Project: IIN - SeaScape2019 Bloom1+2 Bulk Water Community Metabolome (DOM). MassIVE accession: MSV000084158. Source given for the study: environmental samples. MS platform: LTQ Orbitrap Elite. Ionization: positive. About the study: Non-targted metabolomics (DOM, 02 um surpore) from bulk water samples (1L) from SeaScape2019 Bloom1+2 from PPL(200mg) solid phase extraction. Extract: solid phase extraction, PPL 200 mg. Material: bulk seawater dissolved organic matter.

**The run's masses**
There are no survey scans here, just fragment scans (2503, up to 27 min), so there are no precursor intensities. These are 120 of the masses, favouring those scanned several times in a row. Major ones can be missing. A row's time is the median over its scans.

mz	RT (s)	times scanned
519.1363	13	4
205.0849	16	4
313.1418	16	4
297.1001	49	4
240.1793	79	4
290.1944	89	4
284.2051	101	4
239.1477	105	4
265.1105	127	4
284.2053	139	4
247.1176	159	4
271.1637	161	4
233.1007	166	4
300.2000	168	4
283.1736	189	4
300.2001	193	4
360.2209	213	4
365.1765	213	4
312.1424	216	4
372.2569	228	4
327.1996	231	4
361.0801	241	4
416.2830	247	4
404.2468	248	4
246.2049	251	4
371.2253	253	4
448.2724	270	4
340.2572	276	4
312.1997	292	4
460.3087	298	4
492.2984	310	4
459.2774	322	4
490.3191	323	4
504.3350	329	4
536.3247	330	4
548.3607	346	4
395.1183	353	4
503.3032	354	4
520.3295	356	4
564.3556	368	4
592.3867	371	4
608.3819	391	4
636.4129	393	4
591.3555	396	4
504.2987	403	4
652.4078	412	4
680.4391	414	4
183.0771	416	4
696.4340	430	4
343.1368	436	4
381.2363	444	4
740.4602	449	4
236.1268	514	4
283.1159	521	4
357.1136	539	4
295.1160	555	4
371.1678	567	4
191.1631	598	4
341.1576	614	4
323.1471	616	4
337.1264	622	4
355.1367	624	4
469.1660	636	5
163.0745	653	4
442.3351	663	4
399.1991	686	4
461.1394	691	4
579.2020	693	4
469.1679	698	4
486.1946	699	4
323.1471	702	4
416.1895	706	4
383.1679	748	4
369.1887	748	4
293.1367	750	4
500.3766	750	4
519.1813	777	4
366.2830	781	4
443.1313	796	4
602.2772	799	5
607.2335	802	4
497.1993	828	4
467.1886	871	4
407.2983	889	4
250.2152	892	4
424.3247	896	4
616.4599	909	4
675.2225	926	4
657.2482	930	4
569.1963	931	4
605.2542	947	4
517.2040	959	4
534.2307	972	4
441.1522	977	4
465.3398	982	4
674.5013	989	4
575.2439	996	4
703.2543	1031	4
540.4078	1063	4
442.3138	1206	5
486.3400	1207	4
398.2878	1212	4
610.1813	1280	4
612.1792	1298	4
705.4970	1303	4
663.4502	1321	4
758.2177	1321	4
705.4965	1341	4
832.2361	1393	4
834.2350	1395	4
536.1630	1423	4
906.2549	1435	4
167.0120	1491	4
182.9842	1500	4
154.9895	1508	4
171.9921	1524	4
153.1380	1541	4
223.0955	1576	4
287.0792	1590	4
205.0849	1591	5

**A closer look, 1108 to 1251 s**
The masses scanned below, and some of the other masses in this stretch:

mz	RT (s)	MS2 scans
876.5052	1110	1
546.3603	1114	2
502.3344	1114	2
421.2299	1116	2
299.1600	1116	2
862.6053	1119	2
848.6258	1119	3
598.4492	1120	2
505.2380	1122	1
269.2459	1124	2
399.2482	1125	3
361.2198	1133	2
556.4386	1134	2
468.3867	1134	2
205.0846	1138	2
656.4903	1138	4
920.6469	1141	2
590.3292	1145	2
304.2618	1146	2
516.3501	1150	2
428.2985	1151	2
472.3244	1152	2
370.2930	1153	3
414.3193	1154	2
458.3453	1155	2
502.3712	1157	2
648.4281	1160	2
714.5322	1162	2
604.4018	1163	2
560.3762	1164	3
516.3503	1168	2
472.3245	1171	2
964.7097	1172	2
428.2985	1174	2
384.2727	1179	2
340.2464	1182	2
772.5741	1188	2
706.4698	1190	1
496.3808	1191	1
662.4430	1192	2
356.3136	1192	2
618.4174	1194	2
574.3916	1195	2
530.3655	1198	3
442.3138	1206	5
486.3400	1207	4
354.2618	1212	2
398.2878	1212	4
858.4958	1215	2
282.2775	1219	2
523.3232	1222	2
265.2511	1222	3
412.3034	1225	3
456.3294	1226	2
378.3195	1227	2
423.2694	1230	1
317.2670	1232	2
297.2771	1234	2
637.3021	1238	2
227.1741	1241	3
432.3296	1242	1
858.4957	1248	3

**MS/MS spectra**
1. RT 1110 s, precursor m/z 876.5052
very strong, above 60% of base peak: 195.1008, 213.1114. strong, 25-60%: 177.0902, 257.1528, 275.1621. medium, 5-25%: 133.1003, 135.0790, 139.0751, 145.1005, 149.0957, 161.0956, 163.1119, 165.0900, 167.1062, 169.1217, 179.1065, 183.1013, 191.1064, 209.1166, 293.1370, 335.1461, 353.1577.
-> Likely pectenotoxin 2, CC1=CC(C)CC2(C)CCC(O2)C23CCC(C)(CC(O2)C2OC(C)(CC2=O)C(O)C2CCC4(CCCC(O4)C(C)C(=O)OC4CC(C5(O)OCCC(C)C5O)OC4C=C1)O2)O3 or a close isomer (C47H70O14, [M+NH4]+). Estimated probability 0.83. Likely class: Macrolides and analogues.
Chance of each structure for C47H70O14 [M+NH4]+:
- pectenotoxin 2, CC1=CC(C)CC2(C)CCC(O2)C23CCC(C)(CC(O2)C2OC(C)(CC2=O)C(O)C2CCC4(CCCC(O4)C(C)C(=O)OC4CC(C5(O)OCCC(C)C5O)OC4C=C1)O2)O3, p=0.23
- CC1=CC(C)CC2(C)CCC(O2)C23CCC(C)(CC(O2)C2OC(C)(CC2=O)C2OC4(CCCC(O4)C(C)C(=O)OC4CC(C5(O)OCCC(C)C5O)OC4C=C1)CCC2O)O3, p=0.10
- not listed, p=0.67
Fragment ions:
- 353.1577: C18H25O7+
- 293.1370: C16H21O5+
- 257.1528: C17H21O2+
- 213.1114: C11H17O4+
- 209.1166: C12H17O3+
- 195.1008: C11H15O3+
- 191.1064: C12H15O2+
- 183.1013: C10H15O3+
- 179.1065: C11H15O2+
- 177.0902: C11H13O2+
- 169.1217: C10H17O2+
- 167.1062: C10H15O2+
- 165.0900: C10H13O2+
- 163.1119: C11H15O+
- 161.0956: C11H13O+
- 149.0957: C10H13O+
- 145.1005: C11H13+
- 139.0751: C8H11O2+
- 135.0790: C9H11O+
- 133.1003: C10H13+

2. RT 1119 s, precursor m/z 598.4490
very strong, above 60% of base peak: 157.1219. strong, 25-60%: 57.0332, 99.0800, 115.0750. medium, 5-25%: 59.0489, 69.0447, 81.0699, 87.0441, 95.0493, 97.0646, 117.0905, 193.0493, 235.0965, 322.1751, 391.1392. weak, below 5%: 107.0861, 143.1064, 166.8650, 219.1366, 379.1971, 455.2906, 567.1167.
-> C30H64NO10+; most likely C30H60O10 as [M+NH4]+. No structure assigned. Estimated probability 0.90. Likely class: Organooxygen compounds.
Chance of each structure for C30H60O10 [M+NH4]+:
- C=CCOCC(C)OCC(C)OCC(C)OCC(C)OCC(C)OCC(C)OCC(C)OCC(C)OCC(C)O (in silico), p=0.18
- C=CCOC(C)COC(C)COC(C)COC(C)COC(C)COC(C)COC(C)COC(C)COC(C)CO (in silico), p=0.05
- not listed, p=0.77
Fragment ions:
- 235.0965: C13H15O4+
- 219.1366: C14H19O2+
- 193.0493: C10H9O4+
- 157.1219: C9H17O2+
- 143.1064: C8H15O2+
- 117.0905: C6H13O2+
- 115.0750: C6H11O2+
- 107.0861: C8H11+
- 99.0800: C6H11O+
- 97.0646: C6H9O+
- 95.0493: C6H7O+
- 87.0441: C4H7O2+
- 81.0699: C6H9+
- 59.0489: C3H7O+
- 57.0332: C3H5O+

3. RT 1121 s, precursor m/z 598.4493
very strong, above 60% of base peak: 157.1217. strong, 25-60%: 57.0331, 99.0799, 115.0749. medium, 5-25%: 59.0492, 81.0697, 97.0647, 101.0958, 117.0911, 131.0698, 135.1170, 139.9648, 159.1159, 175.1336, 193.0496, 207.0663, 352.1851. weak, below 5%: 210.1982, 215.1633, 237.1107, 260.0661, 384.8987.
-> C30H64NO10+; most likely C30H60O10 as [M+NH4]+. No structure assigned. Estimated probability 0.90. Likely class: Organooxygen compounds.
Chance of each structure for C30H60O10 [M+NH4]+:
- C=CCOCC(C)OCC(C)OCC(C)OCC(C)OCC(C)OCC(C)OCC(C)OCC(C)OCC(C)O (in silico), p=0.18
- C=CCOC(C)COC(C)COC(C)COC(C)COC(C)COC(C)COC(C)COC(C)COC(C)CO (in silico), p=0.05
- not listed, p=0.77
Fragment ions:
- 193.0496: C10H9O4+
- 159.1159: C12H15+
- 157.1217: C9H17O2+
- 135.1170: C10H15+
- 131.0698: C6H11O3+
- 117.0911: C6H13O2+
- 115.0749: C6H11O2+
- 101.0958: C6H13O+
- 99.0799: C6H11O+
- 97.0647: C6H9O+
- 81.0697: C6H9+
- 59.0492: C3H7O+
- 57.0331: C3H5O+

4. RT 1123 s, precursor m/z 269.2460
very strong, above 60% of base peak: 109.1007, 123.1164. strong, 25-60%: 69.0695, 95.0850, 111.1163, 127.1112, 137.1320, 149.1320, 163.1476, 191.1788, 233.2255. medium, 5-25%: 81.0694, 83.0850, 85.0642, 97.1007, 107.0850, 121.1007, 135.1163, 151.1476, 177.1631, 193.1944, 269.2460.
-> C17H33O2+; most likely C17H32O2 as [M+H]+. No structure assigned. Estimated probability 0.85.
Chance of each structure for C17H32O2 [M+H]+:
- CC(O)CC1C(C)(O)CCC2C(C)(C)CCCC21C, p=0.16
- not listed, p=0.84
Fragment ions:
- 269.2460: C17H33O2+ precursor
- 233.2255: C17H29+ (2 H2O lost)
- 193.1944: C14H25+ (C3H8O2 lost)
- 191.1788: C14H23+
- 151.1476: C11H19+
- 137.1320: C10H17+
- 135.1163: C10H15+
- 127.1112: C8H15O+
- 123.1164: C9H15+
- 121.1007: C9H13+
- 111.1163: C8H15+
- 109.1007: C8H13+
- 107.0850: C8H11+
- 97.1007: C7H13+
- 95.0850: C7H11+
- 85.0642: C5H9O+
- 83.0850: C6H11+
- 81.0694: C6H9+
- 69.0695: C5H9+

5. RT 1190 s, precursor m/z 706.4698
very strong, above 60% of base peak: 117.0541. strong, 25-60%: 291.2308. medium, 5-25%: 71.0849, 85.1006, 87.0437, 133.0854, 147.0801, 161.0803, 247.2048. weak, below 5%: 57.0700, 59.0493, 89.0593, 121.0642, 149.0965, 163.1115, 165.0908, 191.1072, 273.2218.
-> [M+NH4]+ of C36H64O12; best candidate, uncertain: CCCCCCCCCc1ccc(OCCOCCOCCOCCOCCOCCOCCOCCOCCOCC(=O)OC)cc1. Estimated probability 0.63. Likely class: Phenol ethers.
Chance of each structure for C36H64O12 [M+NH4]+:
- CCCCCCCCCc1ccc(OCCOCCOCCOCCOCCOCCOCCOCCOCCOCC(=O)OC)cc1, p=0.63
- CCCCCCCCCc1ccc(OCCOCCOCCOCCOCCOCCOCCOCCOCCOCCC(=O)O)cc1, p=0.06
- not listed, p=0.31
Fragment ions:
- 291.2308: C19H31O2+
- 247.2048: C17H27O+
- 165.0908: C10H13O2+
- 161.0803: C7H13O4+
- 147.0801: C10H11O+
- 133.0854: C6H13O3+
- 121.0642: C8H9O+
- 117.0541: C5H9O3+
- 89.0593: C4H9O2+
- 87.0437: C4H7O2+
- 85.1006: C6H13+
- 71.0849: C5H11+
- 59.0493: C3H7O+

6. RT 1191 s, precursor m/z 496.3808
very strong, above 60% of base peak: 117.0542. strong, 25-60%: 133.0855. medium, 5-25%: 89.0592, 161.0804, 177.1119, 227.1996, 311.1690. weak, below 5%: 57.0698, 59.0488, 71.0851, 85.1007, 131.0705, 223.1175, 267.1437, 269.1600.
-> Likely CCCCCCCCCCCCOCCOCCOCCOCCOCCOCC(=O)OC or a close isomer (C25H50O8, [M+NH4]+). Estimated probability 0.72. Likely class: Carboxylic acids and derivatives.
Fragment ions:
- 311.1690: C13H27O8+
- 227.1996: C14H27O2+
- 177.1119: C8H17O4+
- 161.0804: C7H13O4+
- 133.0855: C6H13O3+
- 117.0542: C5H9O3+
- 89.0592: C4H9O2+
- 85.1007: C6H13+
- 71.0851: C5H11+

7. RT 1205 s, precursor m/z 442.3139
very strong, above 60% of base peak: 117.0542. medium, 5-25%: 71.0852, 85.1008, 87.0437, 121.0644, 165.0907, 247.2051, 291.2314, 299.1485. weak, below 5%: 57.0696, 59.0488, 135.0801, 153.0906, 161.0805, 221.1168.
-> Ion formula C24H44NO6+; adduct and structure open. Estimated probability 1.00. Likely class: Phenol ethers.
Fragment ions:
- 299.1485: C15H23O6+
- 291.2314: C19H31O2+
- 247.2051: C17H27O+
- 221.1168: C13H17O3+
- 165.0907: C10H13O2+
- 161.0805: C7H13O4+
- 121.0644: C8H9O+
- 117.0542: C5H9O3+
- 87.0437: C4H7O2+
- 85.1008: C6H13+
- 71.0852: C5H11+

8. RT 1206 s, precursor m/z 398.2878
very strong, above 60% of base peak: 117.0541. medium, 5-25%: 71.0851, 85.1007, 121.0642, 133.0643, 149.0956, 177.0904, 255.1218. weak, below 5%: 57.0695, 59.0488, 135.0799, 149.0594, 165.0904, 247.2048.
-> Ion formula C22H40NO5+; adduct and structure open. Estimated probability 1.00. Likely class: Phenol ethers.
Fragment ions:
- 255.1218: C13H19O5+
- 177.0904: C11H13O2+
- 149.0956: C10H13O+
- 133.0643: C9H9O+
- 121.0642: C8H9O+
- 117.0541: C5H9O3+
- 85.1007: C6H13+
- 71.0851: C5H11+

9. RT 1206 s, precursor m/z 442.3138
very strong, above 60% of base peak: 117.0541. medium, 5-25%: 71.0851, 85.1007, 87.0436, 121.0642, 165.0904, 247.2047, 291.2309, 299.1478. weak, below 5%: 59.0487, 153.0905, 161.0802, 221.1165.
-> Ion formula C24H44NO6+; adduct and structure open. Estimated probability 1.00. Likely class: Phenol ethers.
Fragment ions:
- 299.1478: C15H23O6+
- 291.2309: C19H31O2+
- 247.2047: C17H27O+
- 165.0904: C10H13O2+
- 121.0642: C8H9O+
- 117.0541: C5H9O3+
- 87.0436: C4H7O2+
- 85.1007: C6H13+
- 71.0851: C5H11+

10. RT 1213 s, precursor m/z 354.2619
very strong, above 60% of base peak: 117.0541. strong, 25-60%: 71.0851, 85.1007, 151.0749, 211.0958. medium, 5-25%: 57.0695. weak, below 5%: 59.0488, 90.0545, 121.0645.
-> Ion formula C20H36NO4+; adduct and structure open. Estimated probability 1.00.
Fragment ions:
- 211.0958: C11H15O4+
- 151.0749: C9H11O2+
- 121.0645: C8H9O+
- 117.0541: C5H9O3+
- 85.1007: C6H13+
- 71.0851: C5H11+
- 57.0695: C4H9+

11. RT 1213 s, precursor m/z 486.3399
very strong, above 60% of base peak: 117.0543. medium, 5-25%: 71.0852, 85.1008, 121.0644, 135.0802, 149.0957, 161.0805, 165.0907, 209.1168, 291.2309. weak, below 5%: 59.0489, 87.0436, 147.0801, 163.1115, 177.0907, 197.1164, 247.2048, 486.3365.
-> Ion formula C26H48NO7+; adduct and structure open. Estimated probability 0.99.
Fragment ions:
- 486.3365: C26H48NO7+ precursor
- 291.2309: C19H31O2+
- 209.1168: C12H17O3+
- 165.0907: C10H13O2+
- 161.0805: C7H13O4+
- 149.0957: C10H13O+
- 135.0802: C9H11O+
- 121.0644: C8H9O+
- 117.0543: C5H9O3+
- 85.1008: C6H13+
- 71.0852: C5H11+

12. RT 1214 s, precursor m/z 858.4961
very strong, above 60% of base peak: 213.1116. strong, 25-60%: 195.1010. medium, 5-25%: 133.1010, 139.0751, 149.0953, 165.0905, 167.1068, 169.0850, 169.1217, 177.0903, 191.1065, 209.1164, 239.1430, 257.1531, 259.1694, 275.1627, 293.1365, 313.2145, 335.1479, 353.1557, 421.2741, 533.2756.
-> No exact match. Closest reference: pectenotoxin 2, CC1=CC(C)CC2(C)CCC(O2)C23CCC(C)(CC(O2)C2OC(C)(CC2=O)C(O)C2CCC4(CCCC(O4)C(C)C(=O)OC4CC(C5(O)OCCC(C)C5O)OC4C=C1)O2)O3 ([M+NH4]+ 876.5104), shifted by -18.0106 (-H2O). Ion formula C47H72NO13+. Treat the relationship as a lead only.
Fragment ions:
- 421.2741: C31H35N+•
- 335.1479: C18H23O6+
- 313.2145: C21H29O2+
- 293.1365: C16H21O5+
- 275.1627: C17H23O3+
- 257.1531: C17H21O2+
- 239.1430: C17H19O+
- 213.1116: C11H17O4+
- 209.1164: C12H17O3+
- 195.1010: C11H15O3+
- 191.1065: C12H15O2+
- 177.0903: C11H13O2+
- 169.1217: C10H17O2+
- 167.1068: C10H15O2+
- 165.0905: C10H13O2+
- 149.0953: C10H13O+
- 139.0751: C8H11O2+
- 133.1010: C10H13+

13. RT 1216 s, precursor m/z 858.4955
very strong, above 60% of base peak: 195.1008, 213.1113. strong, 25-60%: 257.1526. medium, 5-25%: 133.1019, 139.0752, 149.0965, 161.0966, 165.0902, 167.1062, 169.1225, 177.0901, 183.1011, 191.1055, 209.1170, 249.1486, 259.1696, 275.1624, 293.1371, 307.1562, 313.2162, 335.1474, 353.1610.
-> Level 3: related to the [M+NH4]+ ion of pectenotoxin 2, CC1=CC(C)CC2(C)CCC(O2)C23CCC(C)(CC(O2)C2OC(C)(CC2=O)C(O)C2CCC4(CCCC(O4)C(C)C(=O)OC4CC(C5(O)OCCC(C)C5O)OC4C=C1)O2)O3, with -H2O (-18.0106 Da). That gives C47H72NO13+. The scaffold is a hypothesis.
Fragment ions:
- 353.1610: C21H23NO4+•
- 335.1474: C18H23O6+
- 313.2162: C21H29O2+
- 307.1562: C20H21NO2+•
- 293.1371: C16H21O5+
- 275.1624: C17H23O3+
- 257.1526: C17H21O2+
- 249.1486: C15H21O3+
- 213.1113: C11H17O4+
- 209.1170: C12H17O3+
- 195.1008: C11H15O3+
- 191.1055: C12H15O2+
- 183.1011: C10H15O3+
- 177.0901: C11H13O2+
- 169.1225: C10H17O2+
- 167.1062: C10H15O2+
- 165.0902: C10H13O2+
- 149.0965: C10H13O+
- 139.0752: C8H11O2+

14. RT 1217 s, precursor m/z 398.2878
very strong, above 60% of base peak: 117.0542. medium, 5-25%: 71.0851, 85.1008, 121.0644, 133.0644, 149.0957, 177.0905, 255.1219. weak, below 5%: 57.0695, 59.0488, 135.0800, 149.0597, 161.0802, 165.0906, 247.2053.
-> Ion formula C22H40NO5+; adduct and structure open. Estimated probability 1.00. Likely class: Phenol ethers.
Fragment ions:
- 255.1219: C13H19O5+
- 177.0905: C11H13O2+
- 165.0906: C10H13O2+
- 149.0957: C10H13O+
- 133.0644: C9H9O+
- 121.0644: C8H9O+
- 117.0542: C5H9O3+
- 85.1008: C6H13+
- 71.0851: C5H11+

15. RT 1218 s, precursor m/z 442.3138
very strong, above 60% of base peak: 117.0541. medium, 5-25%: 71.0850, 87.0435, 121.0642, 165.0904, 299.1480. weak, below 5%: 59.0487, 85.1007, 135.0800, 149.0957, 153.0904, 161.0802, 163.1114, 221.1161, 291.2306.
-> Ion formula C24H44NO6+; adduct and structure open. Estimated probability 1.00. Likely class: Phenol ethers.
Fragment ions:
- 299.1480: C15H23O6+
- 291.2306: C19H31O2+
- 165.0904: C10H13O2+
- 161.0802: C7H13O4+
- 149.0957: C10H13O+
- 121.0642: C8H9O+
- 117.0541: C5H9O3+
- 87.0435: C4H7O2+
- 85.1007: C6H13+
- 71.0850: C5H11+

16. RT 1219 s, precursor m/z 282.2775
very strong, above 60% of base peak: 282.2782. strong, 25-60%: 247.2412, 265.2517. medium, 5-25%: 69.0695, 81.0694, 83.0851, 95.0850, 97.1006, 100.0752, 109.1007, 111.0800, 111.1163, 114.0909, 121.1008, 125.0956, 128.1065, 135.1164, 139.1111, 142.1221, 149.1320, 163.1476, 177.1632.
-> Tentatively the lipid FA 18:1 amide (C18H35NO, [M+H]+). Estimated probability 0.51.
Fragment ions:
- 282.2782: C18H36NO+ precursor
- 265.2517: C18H33O+ (NH3 lost)
- 247.2412: C18H31+ (H2O + NH3 lost)
- 149.1320: C11H17+
- 142.1221: C8H16NO+
- 139.1111: C9H15O+
- 135.1164: C10H15+
- 128.1065: C7H14NO+
- 125.0956: C8H13O+
- 121.1008: C9H13+
- 114.0909: C6H12NO+
- 111.1163: C8H15+
- 111.0800: C7H11O+
- 109.1007: C8H13+
- 100.0752: C5H10NO+
- 97.1006: C7H13+
- 95.0850: C7H11+
- 83.0851: C6H11+
- 81.0694: C6H9+
- 69.0695: C5H9+

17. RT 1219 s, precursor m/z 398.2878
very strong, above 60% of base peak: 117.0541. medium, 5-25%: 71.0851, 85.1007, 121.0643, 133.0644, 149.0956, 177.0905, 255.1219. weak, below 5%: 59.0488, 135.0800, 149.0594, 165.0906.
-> Ion formula C22H40NO5+; adduct and structure open. Estimated probability 1.00. Likely class: Phenol ethers.
Fragment ions:
- 255.1219: C13H19O5+
- 177.0905: C11H13O2+
- 165.0906: C10H13O2+
- 149.0956: C10H13O+
- 135.0800: C9H11O+
- 133.0644: C9H9O+
- 121.0643: C8H9O+
- 117.0541: C5H9O3+
- 85.1007: C6H13+
- 71.0851: C5H11+

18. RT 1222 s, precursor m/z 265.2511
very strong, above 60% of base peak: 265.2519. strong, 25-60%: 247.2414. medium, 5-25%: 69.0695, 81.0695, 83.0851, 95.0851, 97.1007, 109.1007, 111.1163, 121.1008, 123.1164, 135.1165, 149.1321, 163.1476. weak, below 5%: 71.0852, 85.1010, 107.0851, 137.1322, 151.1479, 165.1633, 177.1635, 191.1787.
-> Comes out with scan 16, and together they fit one molecule, C18H35NO, as [M+H]+ there and [M+H-NH3]+ here. The ion is then C18H33O+.
Fragment ions:
- 265.2519: C18H33O+ precursor
- 247.2414: C18H31+ (H2O lost)
- 191.1787: C14H23+ (C4H10O lost)
- 177.1635: C13H21+ (C5H12O lost)
- 165.1633: C12H21+
- 163.1476: C12H19+
- 151.1479: C11H19+
- 149.1321: C11H17+
- 137.1322: C10H17+
- 135.1165: C10H15+
- 123.1164: C9H15+
- 121.1008: C9H13+
- 111.1163: C8H15+
- 109.1007: C8H13+
- 107.0851: C8H11+
- 97.1007: C7H13+
- 95.0851: C7H11+
- 85.1010: C6H13+
- 83.0851: C6H11+
- 81.0695: C6H9+
- 71.0852: C5H11+
- 69.0695: C5H9+

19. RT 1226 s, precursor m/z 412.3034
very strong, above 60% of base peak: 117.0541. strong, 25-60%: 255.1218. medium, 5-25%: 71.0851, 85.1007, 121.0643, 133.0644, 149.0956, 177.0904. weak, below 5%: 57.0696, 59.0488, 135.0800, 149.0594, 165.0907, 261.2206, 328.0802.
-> Ion formula C23H42NO5+; adduct and structure open. Estimated probability 0.99.
Fragment ions:
- 261.2206: C18H29O+
- 255.1218: C13H19O5+
- 177.0904: C11H13O2+
- 149.0956: C10H13O+
- 133.0644: C9H9O+
- 121.0643: C8H9O+
- 117.0541: C5H9O3+
- 85.1007: C6H13+
- 71.0851: C5H11+

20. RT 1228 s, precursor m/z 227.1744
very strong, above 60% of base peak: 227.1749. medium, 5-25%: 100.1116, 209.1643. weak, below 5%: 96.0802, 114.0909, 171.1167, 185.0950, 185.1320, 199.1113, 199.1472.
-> Ion formula C12H23N2O2+; adduct and structure open. Estimated probability 0.99.
Fragment ions:
- 227.1749: C12H23N2O2+ precursor
- 209.1643: C12H21N2O+ (H2O lost)
- 114.0909: C6H12NO+
- 100.1116: C6H14N+
- 96.0802: C6H10N+

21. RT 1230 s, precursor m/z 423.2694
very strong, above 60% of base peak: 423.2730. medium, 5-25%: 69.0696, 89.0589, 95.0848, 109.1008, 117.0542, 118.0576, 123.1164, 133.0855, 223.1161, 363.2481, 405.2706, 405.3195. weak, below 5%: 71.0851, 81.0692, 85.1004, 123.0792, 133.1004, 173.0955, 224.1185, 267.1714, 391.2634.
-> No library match. Formula: undetermined. Small ions: 133.1004 C10H13+, 133.0855 C6H13O3+, 123.1164 C9H15+, 117.0542 C5H9O3+, 109.1008 C8H13+, 95.0848 C7H11+, 89.0589 C4H9O2+, 85.1004 C6H13+, 81.0692 C6H9+, 71.0851 C5H11+, 69.0696 C5H9+. Often a marker: 133.0855 (polyethylene glycol unit), 89.0589 (polyethylene glycol unit); isomers are possible.

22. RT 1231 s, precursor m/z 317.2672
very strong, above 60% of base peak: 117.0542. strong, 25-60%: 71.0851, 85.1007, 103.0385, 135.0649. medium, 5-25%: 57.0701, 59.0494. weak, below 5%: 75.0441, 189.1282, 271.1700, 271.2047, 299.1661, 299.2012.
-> C18H37O4+; most likely C18H36O4 as [M+H]+. No structure assigned. Estimated probability 0.98.
Fragment ions:
- 135.0649: C5H11O4+
- 117.0542: C5H9O3+
- 103.0385: C4H7O3+
- 85.1007: C6H13+
- 71.0851: C5H11+
- 59.0494: C3H7O+
- 57.0701: C4H9+

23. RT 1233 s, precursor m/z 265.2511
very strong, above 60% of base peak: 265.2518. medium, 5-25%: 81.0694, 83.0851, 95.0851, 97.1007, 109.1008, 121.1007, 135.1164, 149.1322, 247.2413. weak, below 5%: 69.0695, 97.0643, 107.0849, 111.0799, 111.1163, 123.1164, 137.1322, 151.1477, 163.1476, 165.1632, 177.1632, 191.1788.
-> This mass peaks at the same time as that of scan 16, and the two masses fit one molecule, C18H35NO, as [M+H]+ there and [M+H-NH3]+ here. The ion is then C18H33O+.
Fragment ions:
- 265.2518: C18H33O+ precursor
- 247.2413: C18H31+ (H2O lost)
- 191.1788: C14H23+ (C4H10O lost)
- 177.1632: C13H21+ (C5H12O lost)
- 165.1632: C12H21+
- 163.1476: C12H19+
- 151.1477: C11H19+
- 149.1322: C11H17+
- 137.1322: C10H17+
- 135.1164: C10H15+
- 123.1164: C9H15+
- 121.1007: C9H13+
- 111.1163: C8H15+
- 111.0799: C7H11O+
- 109.1008: C8H13+
- 107.0849: C8H11+
- 97.1007: C7H13+
- 97.0643: C6H9O+
- 95.0851: C7H11+
- 83.0851: C6H11+
- 81.0694: C6H9+
- 69.0695: C5H9+

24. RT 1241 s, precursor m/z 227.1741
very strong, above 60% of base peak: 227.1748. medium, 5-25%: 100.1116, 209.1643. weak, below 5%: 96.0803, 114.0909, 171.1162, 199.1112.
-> C12H23N2O2+; most likely C12H22N2O2 as [M+H]+. No structure assigned. Estimated probability 0.93.
Chance of each structure for C12H22N2O2 [M+H]+:
- 1,8-diazacyclotetradeca-7,14-diene-7,14-diol, OC1=NCCCCCC(O)=NCCCCC1, p=0.41
- 1,8-diazacyclotetradecane-2,7-dione, O=C1CCCCC(=O)NCCCCCCN1, p=0.11
- 6-(3,4,5,6-tetrahydro-2H-azepin-7-ylamino)hexanoic acid, O=C(O)CCCCCNC1=NCCCCC1, p=0.06
- not listed, p=0.42
Fragment ions:
- 227.1748: C12H23N2O2+ precursor
- 209.1643: C12H21N2O+ (H2O lost)
- 114.0909: C6H12NO+
- 100.1116: C6H14N+
- 96.0803: C6H10N+

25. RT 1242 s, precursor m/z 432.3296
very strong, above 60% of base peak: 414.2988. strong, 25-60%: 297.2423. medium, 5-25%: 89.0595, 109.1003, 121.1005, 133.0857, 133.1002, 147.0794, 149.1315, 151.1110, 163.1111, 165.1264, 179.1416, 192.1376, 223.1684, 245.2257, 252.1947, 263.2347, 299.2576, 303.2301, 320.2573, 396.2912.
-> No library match. Formula: undetermined. Small ions: 163.1111 C11H15O+, 151.1110 C10H15O+, 149.1315 C11H17+, 133.1002 C10H13+, 133.0857 C6H13O3+, 121.1005 C9H13+, 109.1003 C8H13+, 89.0595 C4H9O2+. Often a marker: 133.0857 (polyethylene glycol unit), 89.0595 (polyethylene glycol unit); isomers are possible.

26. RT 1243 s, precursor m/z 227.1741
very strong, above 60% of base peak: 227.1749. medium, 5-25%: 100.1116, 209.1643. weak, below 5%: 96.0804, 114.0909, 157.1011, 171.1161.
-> C12H23N2O2+; most likely C12H22N2O2 as [M+H]+. No structure assigned. Estimated probability 0.93.
Chance of each structure for C12H22N2O2 [M+H]+:
- 1,8-diazacyclotetradeca-7,14-diene-7,14-diol, OC1=NCCCCCC(O)=NCCCCC1, p=0.41
- 1,8-diazacyclotetradecane-2,7-dione, O=C1CCCCC(=O)NCCCCCCN1, p=0.11
- 6-(3,4,5,6-tetrahydro-2H-azepin-7-ylamino)hexanoic acid, O=C(O)CCCCCNC1=NCCCCC1, p=0.06
- not listed, p=0.42
Fragment ions:
- 227.1749: C12H23N2O2+ precursor
- 209.1643: C12H21N2O+ (H2O lost)
- 114.0909: C6H12NO+
- 100.1116: C6H14N+
- 96.0804: C6H10N+

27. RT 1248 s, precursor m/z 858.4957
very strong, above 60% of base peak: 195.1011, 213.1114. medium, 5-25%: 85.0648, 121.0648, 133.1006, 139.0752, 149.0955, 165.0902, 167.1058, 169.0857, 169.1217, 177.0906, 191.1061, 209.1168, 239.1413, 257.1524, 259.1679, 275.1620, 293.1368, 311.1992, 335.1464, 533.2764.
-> Ion formula C47H72NO13+; adduct and structure open. Estimated probability 0.97.
Fragment ions:
- 533.2764: C32H39NO6+•
- 311.1992: C21H27O2+
- 293.1368: C16H21O5+
- 259.1679: C17H23O2+
- 257.1524: C17H21O2+
- 239.1413: C17H19O+
- 213.1114: C11H17O4+
- 209.1168: C12H17O3+
- 195.1011: C11H15O3+
- 191.1061: C12H15O2+
- 177.0906: C11H13O2+
- 169.1217: C10H17O2+
- 169.0857: C9H13O3+
- 167.1058: C10H15O2+
- 165.0902: C10H13O2+
- 149.0955: C10H13O+
- 139.0752: C8H11O2+
- 133.1006: C10H13+
- 121.0648: C8H9O+
- 85.0648: C5H9O+

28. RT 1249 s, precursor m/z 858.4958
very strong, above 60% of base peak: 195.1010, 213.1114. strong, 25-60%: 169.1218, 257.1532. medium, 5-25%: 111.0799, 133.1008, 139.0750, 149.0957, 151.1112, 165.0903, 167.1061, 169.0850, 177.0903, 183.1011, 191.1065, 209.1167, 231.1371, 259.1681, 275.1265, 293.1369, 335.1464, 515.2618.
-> Ion formula C47H72NO13+; adduct and structure open. Estimated probability 0.97.
Fragment ions:
- 515.2618: C29H39O8+
- 293.1369: C16H21O5+
- 275.1265: C16H19O4+
- 259.1681: C17H23O2+
- 257.1532: C17H21O2+
- 231.1371: C15H19O2+
- 213.1114: C11H17O4+
- 209.1167: C12H17O3+
- 195.1010: C11H15O3+
- 191.1065: C12H15O2+
- 183.1011: C10H15O3+
- 177.0903: C11H13O2+
- 169.1218: C10H17O2+
- 169.0850: C9H13O3+
- 167.1061: C10H15O2+
- 165.0903: C10H13O2+
- 151.1112: C10H15O+
- 149.0957: C10H13O+
- 139.0750: C8H11O2+
- 133.1008: C10H13+
- 111.0799: C7H11O+

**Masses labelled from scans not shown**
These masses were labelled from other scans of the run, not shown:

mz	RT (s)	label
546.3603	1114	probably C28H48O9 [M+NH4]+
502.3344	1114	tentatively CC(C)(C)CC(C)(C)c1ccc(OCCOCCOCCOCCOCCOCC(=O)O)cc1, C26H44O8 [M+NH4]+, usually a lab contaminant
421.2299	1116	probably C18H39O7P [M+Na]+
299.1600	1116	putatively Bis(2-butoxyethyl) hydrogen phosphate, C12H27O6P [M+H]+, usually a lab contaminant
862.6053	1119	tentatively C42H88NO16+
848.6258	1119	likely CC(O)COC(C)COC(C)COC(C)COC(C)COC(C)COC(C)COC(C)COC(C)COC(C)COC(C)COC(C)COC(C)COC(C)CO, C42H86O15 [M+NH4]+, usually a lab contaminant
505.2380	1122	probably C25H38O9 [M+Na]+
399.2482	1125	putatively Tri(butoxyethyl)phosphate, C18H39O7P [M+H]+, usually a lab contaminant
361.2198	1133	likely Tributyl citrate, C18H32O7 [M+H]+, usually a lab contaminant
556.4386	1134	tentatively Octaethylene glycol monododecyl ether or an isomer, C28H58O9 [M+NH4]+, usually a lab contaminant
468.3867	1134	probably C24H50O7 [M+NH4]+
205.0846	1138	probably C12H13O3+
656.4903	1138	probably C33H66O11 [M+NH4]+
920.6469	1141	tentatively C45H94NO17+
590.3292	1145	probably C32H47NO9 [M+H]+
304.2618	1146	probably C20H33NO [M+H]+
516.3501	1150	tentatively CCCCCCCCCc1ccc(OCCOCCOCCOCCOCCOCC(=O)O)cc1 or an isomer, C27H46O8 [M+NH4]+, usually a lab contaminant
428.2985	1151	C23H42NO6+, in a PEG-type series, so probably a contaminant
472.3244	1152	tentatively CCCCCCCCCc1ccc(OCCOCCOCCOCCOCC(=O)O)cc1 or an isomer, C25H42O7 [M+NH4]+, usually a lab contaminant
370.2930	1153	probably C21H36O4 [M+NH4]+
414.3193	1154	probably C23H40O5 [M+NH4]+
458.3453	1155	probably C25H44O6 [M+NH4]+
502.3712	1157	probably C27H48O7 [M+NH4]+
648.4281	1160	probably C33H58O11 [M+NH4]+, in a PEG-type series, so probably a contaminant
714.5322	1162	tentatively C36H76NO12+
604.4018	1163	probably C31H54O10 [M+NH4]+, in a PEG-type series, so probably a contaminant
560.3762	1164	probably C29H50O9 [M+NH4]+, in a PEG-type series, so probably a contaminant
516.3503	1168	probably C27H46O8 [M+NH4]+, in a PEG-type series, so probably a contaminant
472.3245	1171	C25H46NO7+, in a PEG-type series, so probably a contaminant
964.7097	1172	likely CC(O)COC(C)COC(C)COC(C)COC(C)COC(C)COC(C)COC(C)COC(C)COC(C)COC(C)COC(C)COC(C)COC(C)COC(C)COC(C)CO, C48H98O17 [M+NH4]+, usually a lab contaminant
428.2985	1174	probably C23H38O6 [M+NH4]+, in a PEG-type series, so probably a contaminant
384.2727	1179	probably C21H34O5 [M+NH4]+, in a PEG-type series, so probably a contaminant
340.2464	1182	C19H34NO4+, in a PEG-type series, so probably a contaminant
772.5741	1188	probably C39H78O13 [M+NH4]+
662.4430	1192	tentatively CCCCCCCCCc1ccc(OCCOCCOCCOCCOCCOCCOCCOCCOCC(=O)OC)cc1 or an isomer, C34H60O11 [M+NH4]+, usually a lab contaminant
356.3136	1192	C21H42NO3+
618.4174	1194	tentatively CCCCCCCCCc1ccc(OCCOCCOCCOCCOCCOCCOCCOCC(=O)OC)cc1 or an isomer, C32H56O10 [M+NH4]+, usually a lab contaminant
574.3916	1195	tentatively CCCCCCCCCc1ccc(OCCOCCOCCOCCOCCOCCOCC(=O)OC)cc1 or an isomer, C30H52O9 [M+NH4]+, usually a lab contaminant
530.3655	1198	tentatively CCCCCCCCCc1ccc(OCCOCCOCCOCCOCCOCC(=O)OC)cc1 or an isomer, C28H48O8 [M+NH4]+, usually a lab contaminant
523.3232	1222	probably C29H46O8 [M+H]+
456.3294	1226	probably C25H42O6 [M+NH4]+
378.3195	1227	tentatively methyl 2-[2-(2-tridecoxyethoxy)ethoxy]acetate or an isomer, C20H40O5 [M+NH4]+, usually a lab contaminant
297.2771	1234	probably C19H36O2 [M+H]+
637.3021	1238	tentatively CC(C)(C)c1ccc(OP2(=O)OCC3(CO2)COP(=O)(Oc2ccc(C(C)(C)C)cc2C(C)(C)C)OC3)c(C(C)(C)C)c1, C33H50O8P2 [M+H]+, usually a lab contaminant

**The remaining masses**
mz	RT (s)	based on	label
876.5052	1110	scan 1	likely pectenotoxin 2 or an isomer, C47H70O14 [M+NH4]+
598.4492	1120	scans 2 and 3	probably C30H60O10 [M+NH4]+
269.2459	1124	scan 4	probably C17H32O2 [M+H]+
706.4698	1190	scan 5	tentatively CCCCCCCCCc1ccc(OCCOCCOCCOCCOCCOCCOCCOCCOCCOCC(=O)OC)cc1, C36H64O12 [M+NH4]+, usually a lab contaminant
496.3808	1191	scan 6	likely CCCCCCCCCCCCOCCOCCOCCOCCOCCOCC(=O)OC or an isomer, C25H50O8 [M+NH4]+, usually a lab contaminant
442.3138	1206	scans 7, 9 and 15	C24H44NO6+, in a PEG-type series, so probably a contaminant
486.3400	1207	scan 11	C26H48NO7+, in a PEG-type series, so probably a contaminant
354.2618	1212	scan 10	C20H36NO4+, in a PEG-type series, so probably a contaminant
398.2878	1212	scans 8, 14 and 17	C22H40NO5+, in a PEG-type series, so probably a contaminant
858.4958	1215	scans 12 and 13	C47H72NO13+
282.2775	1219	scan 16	tentatively FA 18:1 amide, C18H35NO [M+H]+, usually a lab contaminant
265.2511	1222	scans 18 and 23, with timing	probably [M+H-NH3]+ of the molecule that gives 282.2775 (tentatively FA 18:1 amide), usually a lab contaminant
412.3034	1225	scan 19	C23H42NO5+
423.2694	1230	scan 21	not assigned
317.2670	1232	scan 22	probably C18H36O4 [M+H]+
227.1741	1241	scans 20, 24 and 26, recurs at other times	probably C12H22N2O2 [M+H]+ (perhaps background, or a peak's tail)
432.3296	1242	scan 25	not assigned
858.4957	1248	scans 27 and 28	C47H72NO13+

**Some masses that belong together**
- At 1219 s, 2 masses probably come from one molecule, tentatively FA 18:1 amide (C18H35NO), usually a lab contaminant: 282.2775 [M+H]+ and 265.2511 [M+H-NH3]+.